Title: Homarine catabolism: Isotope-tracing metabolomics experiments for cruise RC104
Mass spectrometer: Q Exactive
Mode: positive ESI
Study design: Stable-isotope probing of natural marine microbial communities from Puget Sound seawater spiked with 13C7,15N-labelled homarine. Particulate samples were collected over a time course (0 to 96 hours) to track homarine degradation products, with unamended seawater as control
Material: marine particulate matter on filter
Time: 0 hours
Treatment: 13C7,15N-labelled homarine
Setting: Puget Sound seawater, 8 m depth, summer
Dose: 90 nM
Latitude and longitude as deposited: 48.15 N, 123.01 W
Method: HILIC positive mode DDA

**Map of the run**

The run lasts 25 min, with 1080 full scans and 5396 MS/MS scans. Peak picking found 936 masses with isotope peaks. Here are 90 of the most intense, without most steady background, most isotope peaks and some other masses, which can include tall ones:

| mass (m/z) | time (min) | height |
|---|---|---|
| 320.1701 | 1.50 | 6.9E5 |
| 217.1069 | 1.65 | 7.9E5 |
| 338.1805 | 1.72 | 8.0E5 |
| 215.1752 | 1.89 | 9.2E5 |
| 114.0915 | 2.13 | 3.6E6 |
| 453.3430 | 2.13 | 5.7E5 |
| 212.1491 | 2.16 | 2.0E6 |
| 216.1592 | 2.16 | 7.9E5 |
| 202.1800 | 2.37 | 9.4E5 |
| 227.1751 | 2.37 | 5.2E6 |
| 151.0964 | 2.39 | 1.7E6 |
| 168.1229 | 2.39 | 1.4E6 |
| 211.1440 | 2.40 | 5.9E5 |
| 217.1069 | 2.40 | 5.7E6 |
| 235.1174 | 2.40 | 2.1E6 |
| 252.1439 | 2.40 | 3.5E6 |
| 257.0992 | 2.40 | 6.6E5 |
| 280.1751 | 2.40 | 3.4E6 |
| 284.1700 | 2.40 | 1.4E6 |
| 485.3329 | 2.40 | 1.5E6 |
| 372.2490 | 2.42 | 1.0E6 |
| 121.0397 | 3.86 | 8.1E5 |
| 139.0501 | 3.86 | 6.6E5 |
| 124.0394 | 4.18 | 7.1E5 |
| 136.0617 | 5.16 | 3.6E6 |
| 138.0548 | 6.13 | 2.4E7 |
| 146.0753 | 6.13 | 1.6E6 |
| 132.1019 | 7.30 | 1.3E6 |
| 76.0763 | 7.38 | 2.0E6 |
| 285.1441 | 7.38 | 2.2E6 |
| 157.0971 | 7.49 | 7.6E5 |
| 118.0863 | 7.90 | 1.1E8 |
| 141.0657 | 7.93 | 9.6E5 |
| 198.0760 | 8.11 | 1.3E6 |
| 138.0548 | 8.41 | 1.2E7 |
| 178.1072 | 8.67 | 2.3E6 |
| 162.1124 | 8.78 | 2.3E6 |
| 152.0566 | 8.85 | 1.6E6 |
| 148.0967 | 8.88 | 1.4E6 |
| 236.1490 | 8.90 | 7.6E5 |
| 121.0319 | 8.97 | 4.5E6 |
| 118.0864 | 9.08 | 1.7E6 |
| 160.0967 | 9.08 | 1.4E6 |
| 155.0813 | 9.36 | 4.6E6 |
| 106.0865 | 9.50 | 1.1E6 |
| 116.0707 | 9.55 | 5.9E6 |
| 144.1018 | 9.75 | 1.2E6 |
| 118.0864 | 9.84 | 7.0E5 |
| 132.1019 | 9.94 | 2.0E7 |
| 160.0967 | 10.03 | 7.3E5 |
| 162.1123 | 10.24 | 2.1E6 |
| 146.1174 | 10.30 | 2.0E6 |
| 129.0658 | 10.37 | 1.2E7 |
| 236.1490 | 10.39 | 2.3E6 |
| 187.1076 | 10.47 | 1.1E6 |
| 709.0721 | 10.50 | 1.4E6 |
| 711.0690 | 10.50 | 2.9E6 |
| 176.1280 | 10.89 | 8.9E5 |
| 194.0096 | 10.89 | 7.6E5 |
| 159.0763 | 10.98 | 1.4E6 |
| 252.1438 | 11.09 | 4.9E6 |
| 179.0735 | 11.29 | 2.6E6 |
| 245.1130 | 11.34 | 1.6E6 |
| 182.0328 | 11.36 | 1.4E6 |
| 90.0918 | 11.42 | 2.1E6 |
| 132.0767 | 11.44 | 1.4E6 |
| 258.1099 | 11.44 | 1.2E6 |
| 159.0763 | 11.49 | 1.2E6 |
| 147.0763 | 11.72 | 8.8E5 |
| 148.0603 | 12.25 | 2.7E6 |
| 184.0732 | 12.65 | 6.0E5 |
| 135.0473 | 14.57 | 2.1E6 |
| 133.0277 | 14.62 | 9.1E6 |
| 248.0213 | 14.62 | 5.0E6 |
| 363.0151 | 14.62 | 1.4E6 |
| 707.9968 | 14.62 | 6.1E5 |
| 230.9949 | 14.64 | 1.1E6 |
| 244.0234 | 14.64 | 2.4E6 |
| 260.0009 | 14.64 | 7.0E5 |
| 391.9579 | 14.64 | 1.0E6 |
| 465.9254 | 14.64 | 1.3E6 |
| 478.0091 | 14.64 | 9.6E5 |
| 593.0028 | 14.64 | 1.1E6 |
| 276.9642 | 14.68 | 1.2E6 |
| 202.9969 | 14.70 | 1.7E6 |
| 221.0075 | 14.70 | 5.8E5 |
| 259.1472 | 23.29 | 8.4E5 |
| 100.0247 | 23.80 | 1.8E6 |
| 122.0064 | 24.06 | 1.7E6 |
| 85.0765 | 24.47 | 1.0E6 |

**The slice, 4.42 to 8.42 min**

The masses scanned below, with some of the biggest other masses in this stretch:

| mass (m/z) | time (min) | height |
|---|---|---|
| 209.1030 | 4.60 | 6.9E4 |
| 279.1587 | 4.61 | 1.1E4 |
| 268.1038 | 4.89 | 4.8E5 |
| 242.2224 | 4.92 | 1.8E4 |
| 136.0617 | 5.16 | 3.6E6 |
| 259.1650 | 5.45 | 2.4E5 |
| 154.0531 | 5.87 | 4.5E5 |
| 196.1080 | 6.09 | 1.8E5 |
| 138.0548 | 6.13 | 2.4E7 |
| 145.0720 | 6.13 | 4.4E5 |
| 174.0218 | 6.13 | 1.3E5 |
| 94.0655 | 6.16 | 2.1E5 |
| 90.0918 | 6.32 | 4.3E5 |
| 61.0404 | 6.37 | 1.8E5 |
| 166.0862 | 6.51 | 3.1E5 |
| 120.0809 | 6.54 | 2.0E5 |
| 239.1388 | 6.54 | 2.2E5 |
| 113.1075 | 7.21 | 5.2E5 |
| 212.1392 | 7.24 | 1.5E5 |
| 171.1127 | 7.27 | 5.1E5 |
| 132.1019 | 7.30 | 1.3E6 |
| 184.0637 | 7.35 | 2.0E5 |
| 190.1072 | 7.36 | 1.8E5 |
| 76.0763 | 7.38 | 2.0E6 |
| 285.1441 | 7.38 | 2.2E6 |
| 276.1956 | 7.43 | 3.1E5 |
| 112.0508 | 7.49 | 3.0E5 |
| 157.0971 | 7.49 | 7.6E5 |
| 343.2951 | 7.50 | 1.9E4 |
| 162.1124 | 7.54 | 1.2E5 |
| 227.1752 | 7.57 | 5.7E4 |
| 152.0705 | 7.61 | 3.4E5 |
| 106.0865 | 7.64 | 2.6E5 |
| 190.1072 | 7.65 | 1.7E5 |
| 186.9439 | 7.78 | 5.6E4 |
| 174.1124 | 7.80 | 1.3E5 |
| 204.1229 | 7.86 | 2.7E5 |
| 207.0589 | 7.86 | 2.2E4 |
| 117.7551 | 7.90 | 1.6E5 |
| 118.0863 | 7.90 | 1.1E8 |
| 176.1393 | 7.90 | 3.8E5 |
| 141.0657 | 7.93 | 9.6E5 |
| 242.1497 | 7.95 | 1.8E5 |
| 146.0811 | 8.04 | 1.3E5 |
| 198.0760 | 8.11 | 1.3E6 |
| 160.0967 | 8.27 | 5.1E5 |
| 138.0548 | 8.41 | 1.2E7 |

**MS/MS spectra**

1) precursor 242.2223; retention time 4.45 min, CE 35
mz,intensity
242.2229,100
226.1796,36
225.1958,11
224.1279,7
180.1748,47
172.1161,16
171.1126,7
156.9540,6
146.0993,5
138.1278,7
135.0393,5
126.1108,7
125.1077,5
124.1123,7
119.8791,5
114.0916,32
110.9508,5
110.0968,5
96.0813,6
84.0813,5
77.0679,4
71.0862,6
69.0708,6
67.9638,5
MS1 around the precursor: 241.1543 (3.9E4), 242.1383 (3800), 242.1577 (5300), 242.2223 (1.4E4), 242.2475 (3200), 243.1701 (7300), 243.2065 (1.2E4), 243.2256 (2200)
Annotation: Mass differences fit NH3 to 225.1958. Fragments with one fitting formula: 138.1278 C9H16N+, 125.1077 C7H13N2+, 124.1123 C8H14N+, 114.0916 C6H12NO+, 110.0968 C7H12N+, 96.0813 C6H10N+, 84.0813 C5H10N+, 71.0862 C5H11+.

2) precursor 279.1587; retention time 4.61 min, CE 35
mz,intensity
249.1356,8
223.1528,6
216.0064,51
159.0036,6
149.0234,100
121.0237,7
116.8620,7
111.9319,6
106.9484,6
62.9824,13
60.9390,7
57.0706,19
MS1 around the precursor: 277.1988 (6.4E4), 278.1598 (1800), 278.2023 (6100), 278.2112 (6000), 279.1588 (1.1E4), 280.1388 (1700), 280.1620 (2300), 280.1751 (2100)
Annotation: Composition C16H23O4+; not identified further. Confidence 0.98. Likely class: Benzene and substituted derivatives.
Annotated peaks: 57.0706 = C4H9+; 149.0234 = C8H5O3+
Ranked candidates for C16H22O4 [M+H]+: O=C1CCC2(CC1)OOC1(O2)C2CC3CC(C2)CC1C3: 0.36; Dibutyl phthalate, CCCCOC(=O)c1ccccc1C(=O)OCCCC: 0.19; Diisobutyl phthalate, CC(C)COC(=O)c1ccccc1C(=O)OCC(C)C: 0.05; other: 0.40

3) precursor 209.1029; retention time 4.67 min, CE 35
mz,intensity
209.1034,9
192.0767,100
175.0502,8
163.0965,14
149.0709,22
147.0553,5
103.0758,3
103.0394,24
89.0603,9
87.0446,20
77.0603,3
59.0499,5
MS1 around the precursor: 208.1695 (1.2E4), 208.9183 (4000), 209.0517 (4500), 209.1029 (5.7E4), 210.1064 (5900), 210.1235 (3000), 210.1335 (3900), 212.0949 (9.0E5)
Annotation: Composition C9H13N4O2+; not identified further. Confidence 0.99.
Annotated peaks: 59.0499 = C3H7O+; 87.0446 = C4H7O2+; 147.0553 = C8H7N2O+; 149.0709 = C8H9N2O+; 192.0767 = C9H10N3O2+; 209.1034 = precursor

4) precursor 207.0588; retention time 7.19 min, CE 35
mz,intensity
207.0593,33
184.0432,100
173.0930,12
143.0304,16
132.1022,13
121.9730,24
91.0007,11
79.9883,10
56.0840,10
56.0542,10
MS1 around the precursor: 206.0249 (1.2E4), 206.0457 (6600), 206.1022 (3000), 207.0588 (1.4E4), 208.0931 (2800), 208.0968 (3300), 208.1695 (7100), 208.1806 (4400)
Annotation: Unknown.

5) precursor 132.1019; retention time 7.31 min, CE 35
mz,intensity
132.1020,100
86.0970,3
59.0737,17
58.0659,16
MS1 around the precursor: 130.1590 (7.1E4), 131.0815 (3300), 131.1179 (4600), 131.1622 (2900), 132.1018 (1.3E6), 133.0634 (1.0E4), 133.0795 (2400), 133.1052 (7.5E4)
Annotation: Composition C6H14NO2+; not identified further. Confidence 1.00.
Annotated peaks: 58.0659 = C3H8N+; 86.0970 = C5H12N+; 132.1020 = precursor
Ranked candidates for C6H13NO2 [M+H]+: Alanine betaine, CC(C(=O)[O-])[N+](C)(C)C: 0.27; other: 0.73

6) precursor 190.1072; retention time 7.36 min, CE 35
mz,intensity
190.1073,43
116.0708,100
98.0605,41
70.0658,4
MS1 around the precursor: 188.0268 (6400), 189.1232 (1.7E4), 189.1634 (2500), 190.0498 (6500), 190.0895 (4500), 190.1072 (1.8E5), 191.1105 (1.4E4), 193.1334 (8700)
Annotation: Composition C8H16NO4+; not identified further. Confidence 1.00.
Annotated peaks: 98.0605 = C5H8NO+; 116.0708 = C5H10NO2+; 190.1073 = precursor

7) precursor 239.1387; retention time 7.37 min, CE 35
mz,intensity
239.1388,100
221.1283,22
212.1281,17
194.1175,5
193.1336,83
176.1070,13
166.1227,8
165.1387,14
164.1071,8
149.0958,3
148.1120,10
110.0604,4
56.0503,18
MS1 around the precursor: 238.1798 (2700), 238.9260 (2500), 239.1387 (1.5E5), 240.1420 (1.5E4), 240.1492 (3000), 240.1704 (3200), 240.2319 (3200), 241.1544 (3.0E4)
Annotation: Composition C12H19N2O3+; not identified further. Confidence 0.98. Likely class: Carboxylic acids and derivatives.
Annotated peaks: 56.0503 = C3H6N+; 110.0604 = C6H8NO+; 148.1120 = C10H14N+; 164.1071 = C10H14NO+; 165.1387 = C10H17N2+; 166.1227 = C10H16NO+; 176.1070 = C11H14NO+; 193.1336 = C11H17N2O+; 194.1175 = C11H16NO2+; 212.1281 = C11H18NO3+; 221.1283 = C12H17N2O2+; 239.1388 = precursor
Ranked candidates for C12H18N2O3 [M+H]+: O=C(O)C1C2CNCC(C2)C2CCCC(=O)N21: 0.04; 2-amino-6-(2-formyl-5-methylpyrrol-1-yl)hexanoic acid, Cc1ccc(C=O)n1CCCCC(N)C(=O)O (in silico): 0.04; O=C(O)C1CC2(CN1)CC1(CCCC1)NC2=O: 0.03; other: 0.89

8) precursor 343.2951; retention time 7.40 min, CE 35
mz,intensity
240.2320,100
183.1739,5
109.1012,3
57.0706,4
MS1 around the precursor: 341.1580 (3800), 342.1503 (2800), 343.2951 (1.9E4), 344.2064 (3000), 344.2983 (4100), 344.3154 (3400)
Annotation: Composition C19H39N2O3+; not identified further. Confidence 1.00.
Annotated peaks: 57.0706 = C4H9+; 183.1739 = C12H23O+; 240.2320 = C15H30NO+

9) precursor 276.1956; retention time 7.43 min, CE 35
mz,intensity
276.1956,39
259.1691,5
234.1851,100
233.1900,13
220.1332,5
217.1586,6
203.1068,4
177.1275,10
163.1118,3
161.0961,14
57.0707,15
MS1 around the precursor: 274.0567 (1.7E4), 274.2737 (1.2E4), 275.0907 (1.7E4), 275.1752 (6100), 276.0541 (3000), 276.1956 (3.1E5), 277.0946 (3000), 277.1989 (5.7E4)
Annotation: Composition C17H26NO2+; not identified further. Confidence 0.93.
Annotated peaks: 57.0707 = C4H9+; 161.0961 = C11H13O+; 177.1275 = C12H17O+; 203.1068 = C13H15O2+; 217.1586 = C15H21O+; 220.1332 = C13H18NO2+; 233.1900 = C16H25O+; 234.1851 = C15H24NO+; 259.1691 = C17H23O2+; 276.1956 = precursor
Ranked candidates for C17H25NO2 [M+H]+: CC(C)(C)c1cc(C2CC(=O)N2)cc(C(C)(C)C)c1O (in silico): 0.10; 3-(3,5-ditert-butyl-2-hydroxyphenyl)prop-2-enamide, CC(C)(C)c1cc(C=CC(N)=O)c(O)c(C(C)(C)C)c1: 0.03; other: 0.87

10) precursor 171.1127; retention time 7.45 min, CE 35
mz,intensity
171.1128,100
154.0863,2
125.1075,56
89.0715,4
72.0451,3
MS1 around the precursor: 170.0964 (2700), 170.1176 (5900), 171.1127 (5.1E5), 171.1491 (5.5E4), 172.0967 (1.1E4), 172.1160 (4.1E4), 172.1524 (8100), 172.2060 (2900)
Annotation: Ion C8H15N2O2+, likely [M+H]+ of C8H14N2O2; structure open. Confidence 0.88.
Annotated peaks: 72.0451 = C3H6NO+; 89.0715 = C3H9N2O+; 125.1075 = C7H13N2+; 171.1128 = precursor
Ranked candidates for C8H14N2O2 [M+H]+: CC1=NCCCCC(C(=O)O)N1: 0.05; 2-amino-4-(3,4-dihydro-2H-pyrrol-5-yl)butanoic acid, NC(CCC1=NCCC1)C(=O)O: 0.05; other: 0.90

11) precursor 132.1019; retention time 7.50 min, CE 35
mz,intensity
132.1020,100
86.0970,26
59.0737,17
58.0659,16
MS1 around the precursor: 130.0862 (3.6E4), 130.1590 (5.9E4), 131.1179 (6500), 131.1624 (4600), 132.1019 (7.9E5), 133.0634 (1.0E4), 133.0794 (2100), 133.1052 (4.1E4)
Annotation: Composition C6H14NO2+; not identified further. Confidence 1.00.
Annotated peaks: 58.0659 = C3H8N+; 86.0970 = C5H12N+; 132.1020 = precursor
Ranked candidates for C6H13NO2 [M+H]+: Alanine betaine, CC(C(=O)[O-])[N+](C)(C)C: 0.27; other: 0.73

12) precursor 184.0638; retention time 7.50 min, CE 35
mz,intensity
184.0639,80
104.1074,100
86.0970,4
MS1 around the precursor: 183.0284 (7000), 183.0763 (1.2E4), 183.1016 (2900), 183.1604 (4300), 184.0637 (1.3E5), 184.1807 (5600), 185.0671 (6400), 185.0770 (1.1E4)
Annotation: Composition C5H14NO4S+; not identified further. Confidence 1.00.
Annotated peaks: 104.1074 = C5H14NO+; 184.0639 = precursor

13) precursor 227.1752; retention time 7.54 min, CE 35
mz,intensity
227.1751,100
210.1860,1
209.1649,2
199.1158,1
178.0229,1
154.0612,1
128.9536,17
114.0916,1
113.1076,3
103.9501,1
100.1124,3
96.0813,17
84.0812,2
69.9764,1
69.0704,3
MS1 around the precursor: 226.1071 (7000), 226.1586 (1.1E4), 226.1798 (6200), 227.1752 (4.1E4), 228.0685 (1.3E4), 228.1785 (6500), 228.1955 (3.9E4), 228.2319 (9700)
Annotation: Best ion formula, uncertain: C12H23N2O2+. Confidence 0.81.
Annotated peaks: 69.0704 = C5H9+; 84.0812 = C5H10N+; 96.0813 = C6H10N+; 100.1124 = C6H14N+; 113.1076 = C6H13N2+; 114.0916 = C6H12NO+; 209.1649 = C12H21N2O+; 227.1751 = precursor

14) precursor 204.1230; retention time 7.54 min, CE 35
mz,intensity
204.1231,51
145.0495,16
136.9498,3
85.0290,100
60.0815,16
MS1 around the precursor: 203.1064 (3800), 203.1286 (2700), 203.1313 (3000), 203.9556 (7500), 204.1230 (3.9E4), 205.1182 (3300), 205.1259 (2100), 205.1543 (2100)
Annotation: Composition C9H18NO4+; not identified further. Confidence 1.00.
Annotated peaks: 60.0815 = C3H10N+; 85.0290 = C4H5O2+; 145.0495 = C6H9O4+; 204.1231 = precursor

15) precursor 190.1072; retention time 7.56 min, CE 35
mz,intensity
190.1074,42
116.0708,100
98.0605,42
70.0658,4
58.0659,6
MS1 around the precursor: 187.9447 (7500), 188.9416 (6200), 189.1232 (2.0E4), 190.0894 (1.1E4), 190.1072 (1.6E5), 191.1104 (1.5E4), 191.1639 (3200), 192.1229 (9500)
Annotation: Composition C8H16NO4+; not identified further. Confidence 1.00.
Annotated peaks: 58.0659 = C3H8N+; 70.0658 = C4H8N+; 98.0605 = C5H8NO+; 116.0708 = C5H10NO2+; 190.1074 = precursor

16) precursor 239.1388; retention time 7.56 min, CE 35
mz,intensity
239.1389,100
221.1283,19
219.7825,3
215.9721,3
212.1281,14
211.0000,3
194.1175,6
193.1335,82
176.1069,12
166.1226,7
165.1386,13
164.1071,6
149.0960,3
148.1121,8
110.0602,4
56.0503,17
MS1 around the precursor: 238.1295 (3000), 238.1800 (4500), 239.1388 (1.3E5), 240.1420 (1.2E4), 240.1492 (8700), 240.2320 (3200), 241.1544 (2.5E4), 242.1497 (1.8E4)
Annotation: Composition C12H19N2O3+; not identified further. Confidence 0.98.
Annotated peaks: 56.0503 = C3H6N+; 110.0602 = C6H8NO+; 148.1121 = C10H14N+; 164.1071 = C10H14NO+; 165.1386 = C10H17N2+; 166.1226 = C10H16NO+; 176.1069 = C11H14NO+; 193.1335 = C11H17N2O+; 194.1175 = C11H16NO2+; 212.1281 = C11H18NO3+; 221.1283 = C12H17N2O2+; 239.1389 = precursor
Ranked candidates for C12H18N2O3 [M+H]+: O=C(O)C1C2CNCC(C2)C2CCCC(=O)N21: 0.04; 2-amino-6-(2-formyl-5-methylpyrrol-1-yl)hexanoic acid, Cc1ccc(C=O)n1CCCCC(N)C(=O)O (in silico): 0.04; O=C(O)C1CC2(CN1)CC1(CCCC1)NC2=O: 0.03; other: 0.89

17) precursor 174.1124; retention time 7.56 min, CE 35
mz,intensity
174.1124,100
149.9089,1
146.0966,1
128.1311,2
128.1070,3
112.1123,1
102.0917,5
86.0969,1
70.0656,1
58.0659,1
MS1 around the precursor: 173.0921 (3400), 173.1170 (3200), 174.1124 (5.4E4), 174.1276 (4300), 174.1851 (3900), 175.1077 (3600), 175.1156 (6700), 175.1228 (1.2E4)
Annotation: Composition C8H16NO3+; not identified further. Confidence 1.00.
Annotated peaks: 58.0659 = C3H8N+; 70.0656 = C4H8N+; 86.0969 = C5H12N+; 102.0917 = C5H12NO+; 112.1123 = C7H14N+; 128.1070 = C7H14NO+; 174.1124 = precursor

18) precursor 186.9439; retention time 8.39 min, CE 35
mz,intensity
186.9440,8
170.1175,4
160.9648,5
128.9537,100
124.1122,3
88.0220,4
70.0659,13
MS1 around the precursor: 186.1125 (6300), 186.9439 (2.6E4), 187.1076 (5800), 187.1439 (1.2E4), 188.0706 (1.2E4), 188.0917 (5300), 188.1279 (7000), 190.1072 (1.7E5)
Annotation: Likely inorganic or metal-containing ion. Confidence 0.80.

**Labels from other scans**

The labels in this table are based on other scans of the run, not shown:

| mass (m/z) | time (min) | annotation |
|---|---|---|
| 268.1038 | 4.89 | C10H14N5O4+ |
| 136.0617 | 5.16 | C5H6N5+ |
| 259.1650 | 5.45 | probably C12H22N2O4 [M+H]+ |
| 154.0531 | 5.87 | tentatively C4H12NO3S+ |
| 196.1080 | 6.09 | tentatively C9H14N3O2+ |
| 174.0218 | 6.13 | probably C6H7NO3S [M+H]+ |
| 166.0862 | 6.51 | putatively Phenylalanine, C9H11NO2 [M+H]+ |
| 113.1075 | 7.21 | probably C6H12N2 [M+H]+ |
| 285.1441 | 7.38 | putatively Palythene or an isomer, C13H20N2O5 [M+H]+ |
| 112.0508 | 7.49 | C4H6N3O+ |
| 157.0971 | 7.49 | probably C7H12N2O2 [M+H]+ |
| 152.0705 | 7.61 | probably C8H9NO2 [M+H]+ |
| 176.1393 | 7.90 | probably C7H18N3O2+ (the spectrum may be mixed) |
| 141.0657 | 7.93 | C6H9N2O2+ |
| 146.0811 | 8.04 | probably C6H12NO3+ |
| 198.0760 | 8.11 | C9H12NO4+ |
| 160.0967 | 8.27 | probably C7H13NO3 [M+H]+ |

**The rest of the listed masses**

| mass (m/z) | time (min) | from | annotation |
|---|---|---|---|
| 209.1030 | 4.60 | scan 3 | C9H13N4O2+ |
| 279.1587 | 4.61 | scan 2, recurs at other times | C16H23O4+ (perhaps background, or a peak's tail) |
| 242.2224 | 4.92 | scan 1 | unassigned |
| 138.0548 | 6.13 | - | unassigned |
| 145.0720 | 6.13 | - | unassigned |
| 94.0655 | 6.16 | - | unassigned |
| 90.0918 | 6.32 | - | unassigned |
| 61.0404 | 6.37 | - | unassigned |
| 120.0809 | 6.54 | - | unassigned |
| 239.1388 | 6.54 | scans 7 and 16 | C12H19N2O3+ |
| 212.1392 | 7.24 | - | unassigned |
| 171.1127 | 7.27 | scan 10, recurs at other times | probably C8H14N2O2 [M+H]+ (perhaps background, or a peak's tail) |
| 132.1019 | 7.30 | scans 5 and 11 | C6H14NO2+ |
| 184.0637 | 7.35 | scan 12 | C5H14NO4S+ |
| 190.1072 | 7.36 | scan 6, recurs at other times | C8H16NO4+ (perhaps background, or a peak's tail) |
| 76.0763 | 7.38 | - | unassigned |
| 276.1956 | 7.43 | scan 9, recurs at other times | C17H26NO2+ (perhaps background, or a peak's tail) |
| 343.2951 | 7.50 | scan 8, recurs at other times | C19H39N2O3+ (perhaps background, or a peak's tail) |
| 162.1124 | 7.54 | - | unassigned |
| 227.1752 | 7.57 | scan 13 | tentatively C12H23N2O2+ |
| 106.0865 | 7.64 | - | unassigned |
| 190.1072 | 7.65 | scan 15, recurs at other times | C8H16NO4+ (perhaps background, or a peak's tail) |
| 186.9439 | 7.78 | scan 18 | probably an inorganic or metal-containing ion |
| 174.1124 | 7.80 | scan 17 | C8H16NO3+ |
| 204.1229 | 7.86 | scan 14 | C9H18NO4+ |
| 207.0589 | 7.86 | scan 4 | unassigned |
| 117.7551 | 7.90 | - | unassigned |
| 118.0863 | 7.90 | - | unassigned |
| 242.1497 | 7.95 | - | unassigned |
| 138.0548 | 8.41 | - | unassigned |